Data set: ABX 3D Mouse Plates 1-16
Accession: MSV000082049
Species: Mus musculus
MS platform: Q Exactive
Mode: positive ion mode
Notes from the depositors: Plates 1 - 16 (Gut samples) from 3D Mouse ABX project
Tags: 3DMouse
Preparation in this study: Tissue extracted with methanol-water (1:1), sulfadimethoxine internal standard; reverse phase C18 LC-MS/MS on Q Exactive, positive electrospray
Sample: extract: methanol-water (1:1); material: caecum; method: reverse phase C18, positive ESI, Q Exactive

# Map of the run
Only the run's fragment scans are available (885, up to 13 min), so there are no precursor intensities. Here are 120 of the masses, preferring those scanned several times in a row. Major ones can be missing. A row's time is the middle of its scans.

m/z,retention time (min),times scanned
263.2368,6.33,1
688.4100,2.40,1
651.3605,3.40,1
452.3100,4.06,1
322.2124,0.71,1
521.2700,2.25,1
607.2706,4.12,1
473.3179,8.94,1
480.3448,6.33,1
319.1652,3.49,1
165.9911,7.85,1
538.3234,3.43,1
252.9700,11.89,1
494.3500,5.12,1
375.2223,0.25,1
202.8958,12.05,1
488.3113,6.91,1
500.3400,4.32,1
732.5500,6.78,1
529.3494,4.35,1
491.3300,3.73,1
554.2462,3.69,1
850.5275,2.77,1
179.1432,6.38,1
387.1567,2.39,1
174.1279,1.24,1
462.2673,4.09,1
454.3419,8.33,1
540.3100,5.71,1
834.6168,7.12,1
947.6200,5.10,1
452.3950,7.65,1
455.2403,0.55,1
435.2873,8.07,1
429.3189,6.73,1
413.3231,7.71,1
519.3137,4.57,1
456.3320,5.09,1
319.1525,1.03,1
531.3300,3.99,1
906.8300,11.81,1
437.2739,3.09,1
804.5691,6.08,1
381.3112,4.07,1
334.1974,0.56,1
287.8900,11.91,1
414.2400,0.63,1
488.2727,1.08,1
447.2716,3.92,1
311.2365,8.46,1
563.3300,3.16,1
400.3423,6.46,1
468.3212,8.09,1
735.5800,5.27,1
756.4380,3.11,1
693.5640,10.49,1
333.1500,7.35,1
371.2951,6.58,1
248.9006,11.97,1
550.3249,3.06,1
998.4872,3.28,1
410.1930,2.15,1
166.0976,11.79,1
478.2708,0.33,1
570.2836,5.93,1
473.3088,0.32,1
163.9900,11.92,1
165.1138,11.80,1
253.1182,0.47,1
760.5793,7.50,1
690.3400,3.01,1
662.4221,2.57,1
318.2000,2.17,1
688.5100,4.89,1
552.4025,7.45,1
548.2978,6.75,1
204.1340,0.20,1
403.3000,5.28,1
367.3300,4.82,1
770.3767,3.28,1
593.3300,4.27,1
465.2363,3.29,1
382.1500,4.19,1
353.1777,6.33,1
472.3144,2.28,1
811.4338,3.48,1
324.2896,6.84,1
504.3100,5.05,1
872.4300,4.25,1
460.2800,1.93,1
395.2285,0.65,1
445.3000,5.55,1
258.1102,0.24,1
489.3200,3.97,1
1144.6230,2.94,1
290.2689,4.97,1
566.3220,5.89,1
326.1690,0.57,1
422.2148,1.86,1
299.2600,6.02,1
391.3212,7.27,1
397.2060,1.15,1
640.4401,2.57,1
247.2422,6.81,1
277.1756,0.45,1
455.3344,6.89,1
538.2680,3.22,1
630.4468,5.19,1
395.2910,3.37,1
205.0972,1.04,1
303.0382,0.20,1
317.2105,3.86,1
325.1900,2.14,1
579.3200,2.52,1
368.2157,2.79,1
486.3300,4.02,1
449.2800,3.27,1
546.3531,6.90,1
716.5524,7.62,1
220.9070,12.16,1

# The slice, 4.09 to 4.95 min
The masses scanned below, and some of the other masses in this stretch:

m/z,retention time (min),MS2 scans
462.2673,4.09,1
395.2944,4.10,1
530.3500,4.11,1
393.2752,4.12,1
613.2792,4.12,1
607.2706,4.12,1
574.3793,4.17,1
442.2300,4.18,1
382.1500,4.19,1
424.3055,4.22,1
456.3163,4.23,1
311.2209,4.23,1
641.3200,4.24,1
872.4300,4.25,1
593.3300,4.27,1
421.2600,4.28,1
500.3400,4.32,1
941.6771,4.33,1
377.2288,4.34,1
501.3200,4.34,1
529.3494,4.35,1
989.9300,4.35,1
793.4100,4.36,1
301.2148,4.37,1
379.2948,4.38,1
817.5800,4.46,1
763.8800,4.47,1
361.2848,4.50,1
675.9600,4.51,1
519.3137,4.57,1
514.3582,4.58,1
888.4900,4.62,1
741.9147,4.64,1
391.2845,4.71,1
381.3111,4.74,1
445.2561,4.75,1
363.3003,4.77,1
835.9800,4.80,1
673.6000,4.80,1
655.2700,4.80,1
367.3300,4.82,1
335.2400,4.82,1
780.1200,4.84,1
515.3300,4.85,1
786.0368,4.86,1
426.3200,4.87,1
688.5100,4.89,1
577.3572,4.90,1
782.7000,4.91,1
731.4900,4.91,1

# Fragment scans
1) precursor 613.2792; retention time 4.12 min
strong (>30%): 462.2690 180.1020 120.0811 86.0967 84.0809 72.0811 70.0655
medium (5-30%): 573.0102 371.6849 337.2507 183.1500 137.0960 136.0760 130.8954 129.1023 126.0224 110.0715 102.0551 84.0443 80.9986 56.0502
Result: Tentative composition C26H49N2O10S2+. A better scan would help confirm this.
Annotated peaks: 56.0502 C3H6N+ | 70.0655 C4H8N+ | 72.0811 C4H10N+ | 84.0443 C4H6NO+ | 84.0809 C5H10N+ | 86.0967 C5H12N+ | 102.0551 C4H8NO2+ | 120.0811 C8H10N+ | 126.0224 C2H8NO3S+ | 129.1023 C6H13N2O+ | 136.0760 C8H10NO+ | 137.0960 C9H13O+ | 180.1020 C10H14NO2+ | 183.1500 C10H19N2O+ | 337.2507 C19H33N2O3+ | 462.2690 C22H40NO9+ loss of C4H9NOS2
Chance of each structure for C26H45NO10S2 [M+NH4]+: 3-Sulfocholyltaurine, CC(CCC(=O)NCCS(=O)(=O)O)C1CCC2C3C(O)CC4CC(OS(=O)(=O)O)CCC4(C)C3CC(O)C12C, p=0.24 | other, p=0.76

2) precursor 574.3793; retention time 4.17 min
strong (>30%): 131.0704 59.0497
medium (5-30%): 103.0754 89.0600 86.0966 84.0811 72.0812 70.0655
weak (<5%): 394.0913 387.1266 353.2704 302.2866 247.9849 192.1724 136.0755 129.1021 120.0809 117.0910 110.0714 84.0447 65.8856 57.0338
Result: Composition C26H56NO12+; not identified further.
Annotated peaks: 59.0497 C3H7O+ | 89.0600 C4H9O2+ | 103.0754 C5H11O2+ | 131.0704 C6H11O3+

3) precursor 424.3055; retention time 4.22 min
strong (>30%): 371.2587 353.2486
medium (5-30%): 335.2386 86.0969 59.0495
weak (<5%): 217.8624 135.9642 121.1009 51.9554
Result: Composition C24H42NO5+; not identified further. Class: Steroids and steroid derivatives.
Annotated peaks: 59.0495 C3H7O+ | 121.1009 C9H13+ | 335.2386 C24H31O+ | 353.2486 C24H33O2+ | 371.2587 C24H35O3+ loss of 2 H2O + NH3

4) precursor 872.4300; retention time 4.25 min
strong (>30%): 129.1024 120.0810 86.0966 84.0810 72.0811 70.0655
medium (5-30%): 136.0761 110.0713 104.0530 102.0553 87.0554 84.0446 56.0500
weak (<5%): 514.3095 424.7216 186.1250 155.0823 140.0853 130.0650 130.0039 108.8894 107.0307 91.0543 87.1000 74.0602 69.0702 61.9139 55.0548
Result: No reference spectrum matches. No formula scored well. Fragments with one fitting formula: 136.0761 C8H10NO+, 129.1024 C6H13N2O+, 120.0810 C8H10N+, 110.0713 C5H8N3+, 102.0553 C4H8NO2+, 87.0554 C3H7N2O+, 86.0966 C5H12N+, 84.0810 C5H10N+, 84.0446 C4H6NO+, 72.0811 C4H10N+, 70.0655 C4H8N+, 56.0500 C3H6N+.

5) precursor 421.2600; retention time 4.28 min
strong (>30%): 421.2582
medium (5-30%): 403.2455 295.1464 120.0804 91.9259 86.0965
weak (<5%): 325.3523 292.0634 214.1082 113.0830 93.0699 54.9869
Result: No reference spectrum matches. No formula scored well. Fragments with one fitting formula: 120.0804 C8H10N+, 93.0699 C7H9+, 86.0965 C5H12N+.

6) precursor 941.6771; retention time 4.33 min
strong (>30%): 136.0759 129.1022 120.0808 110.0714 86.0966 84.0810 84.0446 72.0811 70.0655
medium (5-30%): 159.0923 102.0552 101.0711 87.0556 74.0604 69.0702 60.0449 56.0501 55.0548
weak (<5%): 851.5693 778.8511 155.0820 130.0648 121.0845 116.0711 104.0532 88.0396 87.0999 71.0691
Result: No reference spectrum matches. No formula scored well. Fragments with one fitting formula: 159.0923 C10H11N2+, 136.0759 C8H10NO+, 120.0808 C8H10N+, 110.0714 C5H8N3+, 102.0552 C4H8NO2+, 101.0711 C4H9N2O+, 87.0556 C3H7N2O+, 86.0966 C5H12N+, 84.0810 C5H10N+, 84.0446 C4H6NO+, 74.0604 C3H8NO+, 72.0811 C4H10N+, 70.0655 C4H8N+, 69.0702 C5H9+, 60.0449 C2H6NO+, 56.0501 C3H6N+, 55.0548 C4H7+.

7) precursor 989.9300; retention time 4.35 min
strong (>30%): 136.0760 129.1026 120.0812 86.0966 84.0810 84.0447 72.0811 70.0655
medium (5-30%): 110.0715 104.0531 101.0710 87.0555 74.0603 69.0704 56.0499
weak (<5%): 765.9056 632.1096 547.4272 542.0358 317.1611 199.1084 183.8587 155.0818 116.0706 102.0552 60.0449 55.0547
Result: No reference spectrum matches. No formula scored well. Fragments with one fitting formula: 136.0760 C8H10NO+, 129.1026 C6H13N2O+, 120.0812 C8H10N+, 110.0715 C5H8N3+, 101.0710 C4H9N2O+, 87.0555 C3H7N2O+, 86.0966 C5H12N+, 84.0810 C5H10N+, 84.0447 C4H6NO+, 74.0603 C3H8NO+, 72.0811 C4H10N+, 70.0655 C4H8N+, 69.0704 C5H9+, 56.0499 C3H6N+.

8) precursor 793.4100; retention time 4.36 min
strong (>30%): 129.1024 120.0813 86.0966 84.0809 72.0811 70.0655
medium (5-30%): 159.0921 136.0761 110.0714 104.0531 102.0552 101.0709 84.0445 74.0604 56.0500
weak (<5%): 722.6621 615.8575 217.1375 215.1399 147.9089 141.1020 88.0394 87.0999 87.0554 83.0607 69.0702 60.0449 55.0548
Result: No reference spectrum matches. No formula scored well. Fragments with one fitting formula: 159.0921 C10H11N2+, 136.0761 C8H10NO+, 129.1024 C6H13N2O+, 120.0813 C8H10N+, 110.0714 C5H8N3+, 102.0552 C4H8NO2+, 101.0709 C4H9N2O+, 86.0966 C5H12N+, 84.0809 C5H10N+, 84.0445 C4H6NO+, 74.0604 C3H8NO+, 72.0811 C4H10N+, 70.0655 C4H8N+, 56.0500 C3H6N+.

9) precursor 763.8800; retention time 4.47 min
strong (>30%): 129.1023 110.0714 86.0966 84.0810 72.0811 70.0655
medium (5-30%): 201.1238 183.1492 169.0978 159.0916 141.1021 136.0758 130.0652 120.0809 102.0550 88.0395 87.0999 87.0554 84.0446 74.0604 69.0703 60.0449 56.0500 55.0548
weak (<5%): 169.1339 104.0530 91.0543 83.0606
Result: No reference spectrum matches. No formula scored well. Fragments with one fitting formula: 159.0916 C10H11N2+, 136.0758 C8H10NO+, 130.0652 C9H8N+, 120.0809 C8H10N+, 110.0714 C5H8N3+, 102.0550 C4H8NO2+, 88.0395 C3H6NO2+, 87.0554 C3H7N2O+, 86.0966 C5H12N+, 84.0810 C5H10N+, 84.0446 C4H6NO+, 74.0604 C3H8NO+, 72.0811 C4H10N+, 70.0655 C4H8N+, 69.0703 C5H9+, 60.0449 C2H6NO+, 56.0500 C3H6N+, 55.0548 C4H7+.

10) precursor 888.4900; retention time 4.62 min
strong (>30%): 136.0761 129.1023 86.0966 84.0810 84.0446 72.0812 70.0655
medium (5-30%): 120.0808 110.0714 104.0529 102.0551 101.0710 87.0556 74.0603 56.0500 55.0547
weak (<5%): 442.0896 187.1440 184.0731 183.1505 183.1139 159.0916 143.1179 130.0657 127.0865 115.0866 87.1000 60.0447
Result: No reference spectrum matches. No formula scored well. Fragments with one fitting formula: 136.0761 C8H10NO+, 129.1023 C6H13N2O+, 120.0808 C8H10N+, 110.0714 C5H8N3+, 102.0551 C4H8NO2+, 101.0710 C4H9N2O+, 87.0556 C3H7N2O+, 86.0966 C5H12N+, 84.0810 C5H10N+, 84.0446 C4H6NO+, 74.0603 C3H8NO+, 72.0812 C4H10N+, 70.0655 C4H8N+, 56.0500 C3H6N+, 55.0547 C4H7+.

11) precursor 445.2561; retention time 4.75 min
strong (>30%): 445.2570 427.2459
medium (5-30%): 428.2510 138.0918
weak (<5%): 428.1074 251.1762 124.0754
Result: C24H38NaO6+; most likely C24H38O6 as [M+Na]+. No structure assigned.
Annotated peaks: 427.2459 C24H36NaO5+ loss of H2O | 445.2570 C24H38NaO6+ (precursor)

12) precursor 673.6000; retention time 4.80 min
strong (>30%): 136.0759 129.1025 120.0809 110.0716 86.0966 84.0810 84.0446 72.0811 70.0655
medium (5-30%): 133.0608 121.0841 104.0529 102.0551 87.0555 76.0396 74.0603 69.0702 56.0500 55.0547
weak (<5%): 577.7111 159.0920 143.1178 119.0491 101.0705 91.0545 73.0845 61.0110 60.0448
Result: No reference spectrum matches. No formula scored well. Fragments with one fitting formula: 136.0759 C8H10NO+, 129.1025 C6H13N2O+, 120.0809 C8H10N+, 110.0716 C5H8N3+, 102.0551 C4H8NO2+, 87.0555 C3H7N2O+, 86.0966 C5H12N+, 84.0810 C5H10N+, 84.0446 C4H6NO+, 76.0396 C2H6NO2+, 74.0603 C3H8NO+, 72.0811 C4H10N+, 70.0655 C4H8N+, 69.0702 C5H9+, 56.0500 C3H6N+, 55.0547 C4H7+.

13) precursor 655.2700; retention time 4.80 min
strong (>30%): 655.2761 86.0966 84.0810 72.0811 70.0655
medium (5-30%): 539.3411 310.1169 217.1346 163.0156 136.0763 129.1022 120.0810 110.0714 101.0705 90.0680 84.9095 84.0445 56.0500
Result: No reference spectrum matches. No formula scored well. Fragments with one fitting formula: 136.0763 C8H10NO+, 120.0810 C8H10N+, 110.0714 C5H8N3+, 101.0705 C4H9N2O+, 86.0966 C5H12N+, 84.0810 C5H10N+, 84.0445 C4H6NO+, 72.0811 C4H10N+, 70.0655 C4H8N+, 56.0500 C3H6N+.

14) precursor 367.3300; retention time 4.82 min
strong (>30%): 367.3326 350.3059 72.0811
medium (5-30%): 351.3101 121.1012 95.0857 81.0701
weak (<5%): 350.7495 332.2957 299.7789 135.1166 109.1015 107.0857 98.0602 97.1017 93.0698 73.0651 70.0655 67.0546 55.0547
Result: A weak lead: FA 18:2;O amide of putrescine, C22H42N2O2, [M+H]+.
Annotated peaks: 55.0547 C4H7+ | 72.0811 C4H10N+ | 73.0651 C4H9O+ | 81.0701 C6H9+ | 95.0857 C7H11+ | 98.0602 C5H8NO+ | 121.1012 C9H13+ | 350.3059 C22H40NO2+ loss of NH3 | 367.3326 C22H43N2O2+ (precursor)

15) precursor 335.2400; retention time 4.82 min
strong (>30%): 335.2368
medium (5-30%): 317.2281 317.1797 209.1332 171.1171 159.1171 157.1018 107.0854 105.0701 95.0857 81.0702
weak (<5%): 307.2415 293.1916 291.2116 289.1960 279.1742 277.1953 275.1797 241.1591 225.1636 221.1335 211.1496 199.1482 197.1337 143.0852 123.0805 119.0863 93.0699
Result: Tentative composition C24H31O+.
Annotated peaks: 81.0702 C6H9+ | 93.0699 C7H9+ | 95.0857 C7H11+ | 105.0701 C8H9+ | 107.0854 C8H11+ | 119.0863 C9H11+ | 123.0805 C8H11O+ | 143.0852 C11H11+ loss of C13H20O | 157.1018 C12H13+ loss of C12H18O | 159.1171 C12H15+ loss of C12H16O | 171.1171 C13H15+ loss of C11H16O | 197.1337 C15H17+ loss of C9H14O | 199.1482 C15H19+ loss of C9H12O | 209.1332 C16H17+ loss of C8H14O | 221.1335 C17H17+ loss of C7H14O | 225.1636 C17H21+ loss of C7H10O | 241.1591 C17H21O+ loss of C7H10 | 275.1797 C21H23+ loss of C3H8O | 277.1953 C21H25+ loss of C3H6O | 279.1742 C20H23O+ loss of C4H8 | 289.1960 C22H25+ loss of C2H6O | 291.2116 C22H27+ loss of C2H4O | 293.1916 C21H25O+ loss of C3H6 | 307.2415 C23H31+ loss of CO | 317.2281 C24H29+ loss of H2O | 335.2368 C24H31O+ (precursor)

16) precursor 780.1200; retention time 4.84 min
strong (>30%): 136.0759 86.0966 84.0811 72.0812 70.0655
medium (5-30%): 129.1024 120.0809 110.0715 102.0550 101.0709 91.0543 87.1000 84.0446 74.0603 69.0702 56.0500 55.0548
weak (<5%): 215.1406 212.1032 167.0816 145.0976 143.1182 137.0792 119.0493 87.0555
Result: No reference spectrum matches. No formula scored well. Fragments with one fitting formula: 136.0759 C8H10NO+, 129.1024 C6H13N2O+, 120.0809 C8H10N+, 110.0715 C5H8N3+, 102.0550 C4H8NO2+, 101.0709 C4H9N2O+, 91.0543 C7H7+, 86.0966 C5H12N+, 84.0811 C5H10N+, 84.0446 C4H6NO+, 74.0603 C3H8NO+, 72.0812 C4H10N+, 70.0655 C4H8N+, 69.0702 C5H9+, 56.0500 C3H6N+, 55.0548 C4H7+.

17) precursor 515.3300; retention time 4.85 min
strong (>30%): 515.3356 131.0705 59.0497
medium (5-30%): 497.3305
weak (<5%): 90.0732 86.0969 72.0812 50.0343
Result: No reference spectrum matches. Formula candidates: C30H47N2O3S+, score 0.64. Top candidate: [M+H]+ of C30H46N2O3S. If C30H47N2O3S+: fragments: 131.0705 C6H11O3+, 86.0969 C5H12N+, 72.0812 C4H10N+, 59.0497 C3H7O+.

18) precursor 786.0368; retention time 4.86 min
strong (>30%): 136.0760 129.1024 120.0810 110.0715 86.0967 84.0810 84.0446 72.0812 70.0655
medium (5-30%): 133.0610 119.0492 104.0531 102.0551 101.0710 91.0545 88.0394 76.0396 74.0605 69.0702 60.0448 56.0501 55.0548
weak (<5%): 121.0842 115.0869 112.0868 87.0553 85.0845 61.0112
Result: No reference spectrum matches. No formula scored well. Fragments with one fitting formula: 136.0760 C8H10NO+, 129.1024 C6H13N2O+, 120.0810 C8H10N+, 110.0715 C5H8N3+, 102.0551 C4H8NO2+, 101.0710 C4H9N2O+, 91.0545 C7H7+, 88.0394 C3H6NO2+, 86.0967 C5H12N+, 84.0810 C5H10N+, 84.0446 C4H6NO+, 76.0396 C2H6NO2+, 74.0605 C3H8NO+, 72.0812 C4H10N+, 70.0655 C4H8N+, 69.0702 C5H9+, 60.0448 C2H6NO+, 56.0501 C3H6N+, 55.0548 C4H7+.

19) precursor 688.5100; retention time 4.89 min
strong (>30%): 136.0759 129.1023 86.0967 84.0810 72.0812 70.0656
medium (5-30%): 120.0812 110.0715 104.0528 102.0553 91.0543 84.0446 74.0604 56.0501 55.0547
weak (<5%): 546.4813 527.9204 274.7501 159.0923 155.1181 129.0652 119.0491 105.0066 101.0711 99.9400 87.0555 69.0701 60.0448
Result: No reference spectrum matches. No formula scored well. Fragments with one fitting formula: 136.0759 C8H10NO+, 129.1023 C6H13N2O+, 120.0812 C8H10N+, 110.0715 C5H8N3+, 102.0553 C4H8NO2+, 91.0543 C7H7+, 86.0967 C5H12N+, 84.0810 C5H10N+, 84.0446 C4H6NO+, 74.0604 C3H8NO+, 72.0812 C4H10N+, 70.0656 C4H8N+, 56.0501 C3H6N+, 55.0547 C4H7+.

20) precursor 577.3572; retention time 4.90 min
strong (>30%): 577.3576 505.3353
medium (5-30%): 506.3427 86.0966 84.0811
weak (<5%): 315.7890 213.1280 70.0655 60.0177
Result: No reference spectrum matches. No formula scored well. Fragments with one fitting formula: 86.0966 C5H12N+, 84.0811 C5H10N+.

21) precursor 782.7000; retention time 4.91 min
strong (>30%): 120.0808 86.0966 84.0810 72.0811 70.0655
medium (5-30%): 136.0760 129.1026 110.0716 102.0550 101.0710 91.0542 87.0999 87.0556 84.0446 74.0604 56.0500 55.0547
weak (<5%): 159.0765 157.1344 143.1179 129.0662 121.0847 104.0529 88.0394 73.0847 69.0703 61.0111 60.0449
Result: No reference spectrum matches. No formula scored well. Fragments with one fitting formula: 136.0760 C8H10NO+, 129.1026 C6H13N2O+, 120.0808 C8H10N+, 102.0550 C4H8NO2+, 101.0710 C4H9N2O+, 91.0542 C7H7+, 87.0556 C3H7N2O+, 86.0966 C5H12N+, 84.0810 C5H10N+, 84.0446 C4H6NO+, 74.0604 C3H8NO+, 72.0811 C4H10N+, 70.0655 C4H8N+, 56.0500 C3H6N+, 55.0547 C4H7+.

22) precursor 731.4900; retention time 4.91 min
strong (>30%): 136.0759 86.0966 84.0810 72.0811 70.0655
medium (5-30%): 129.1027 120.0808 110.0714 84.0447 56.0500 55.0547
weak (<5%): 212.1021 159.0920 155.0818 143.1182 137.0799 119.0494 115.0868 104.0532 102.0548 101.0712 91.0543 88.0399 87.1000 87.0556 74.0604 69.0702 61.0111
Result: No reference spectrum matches. No formula scored well. Fragments with one fitting formula: 136.0759 C8H10NO+, 129.1027 C6H13N2O+, 120.0808 C8H10N+, 110.0714 C5H8N3+, 86.0966 C5H12N+, 84.0810 C5H10N+, 84.0447 C4H6NO+, 72.0811 C4H10N+, 70.0655 C4H8N+, 56.0500 C3H6N+, 55.0547 C4H7+.

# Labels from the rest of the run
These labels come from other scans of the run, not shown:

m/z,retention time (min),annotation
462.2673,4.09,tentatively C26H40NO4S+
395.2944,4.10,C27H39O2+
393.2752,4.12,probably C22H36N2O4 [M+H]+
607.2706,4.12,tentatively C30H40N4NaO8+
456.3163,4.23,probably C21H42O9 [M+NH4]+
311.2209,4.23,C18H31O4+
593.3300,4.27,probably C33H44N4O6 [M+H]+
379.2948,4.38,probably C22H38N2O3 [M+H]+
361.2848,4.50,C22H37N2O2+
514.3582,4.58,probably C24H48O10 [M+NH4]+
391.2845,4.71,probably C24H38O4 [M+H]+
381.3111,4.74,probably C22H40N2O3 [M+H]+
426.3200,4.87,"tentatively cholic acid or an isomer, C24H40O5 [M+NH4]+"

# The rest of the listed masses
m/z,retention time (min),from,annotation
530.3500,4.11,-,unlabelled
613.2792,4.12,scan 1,tentatively C26H49N2O10S2+
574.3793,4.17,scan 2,C26H56NO12+
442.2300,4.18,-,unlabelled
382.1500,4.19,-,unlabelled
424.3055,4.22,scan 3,C24H42NO5+
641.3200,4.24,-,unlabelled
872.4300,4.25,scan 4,unlabelled
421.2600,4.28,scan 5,unlabelled
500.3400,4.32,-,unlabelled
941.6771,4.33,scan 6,unlabelled
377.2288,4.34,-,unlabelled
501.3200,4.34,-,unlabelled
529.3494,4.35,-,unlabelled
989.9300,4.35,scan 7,unlabelled
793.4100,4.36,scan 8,unlabelled
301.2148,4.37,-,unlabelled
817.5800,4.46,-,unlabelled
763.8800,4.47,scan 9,unlabelled
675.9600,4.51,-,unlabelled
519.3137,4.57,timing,probably [M+Na]+ of the molecule that gives 514.3582 (C24H48O10)
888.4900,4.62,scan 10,unlabelled
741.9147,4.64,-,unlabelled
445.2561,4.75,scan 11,probably C24H38O6 [M+Na]+
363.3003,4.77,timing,probably [M+H-H2O]+ of the molecule that gives 381.3111 (C22H40N2O3)
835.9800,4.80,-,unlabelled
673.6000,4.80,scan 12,unlabelled
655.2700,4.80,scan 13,unlabelled
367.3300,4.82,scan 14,"tentatively FA 18:2;O amide of putrescine, C22H42N2O2 [M+H]+"
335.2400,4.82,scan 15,tentatively C24H31O+
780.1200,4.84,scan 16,unlabelled
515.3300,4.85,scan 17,unlabelled
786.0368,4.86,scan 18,unlabelled
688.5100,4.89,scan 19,unlabelled
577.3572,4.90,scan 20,unlabelled
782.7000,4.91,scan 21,unlabelled
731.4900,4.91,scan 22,unlabelled

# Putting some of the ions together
- At 4.58 min, 2 masses probably come from one molecule, C24H48O10: 514.3582 [M+NH4]+ and 519.3137 [M+Na]+.
- At 4.74 min, 2 masses probably come from one molecule, C22H40N2O3: 381.3111 [M+H]+ and 363.3003 [M+H-H2O]+.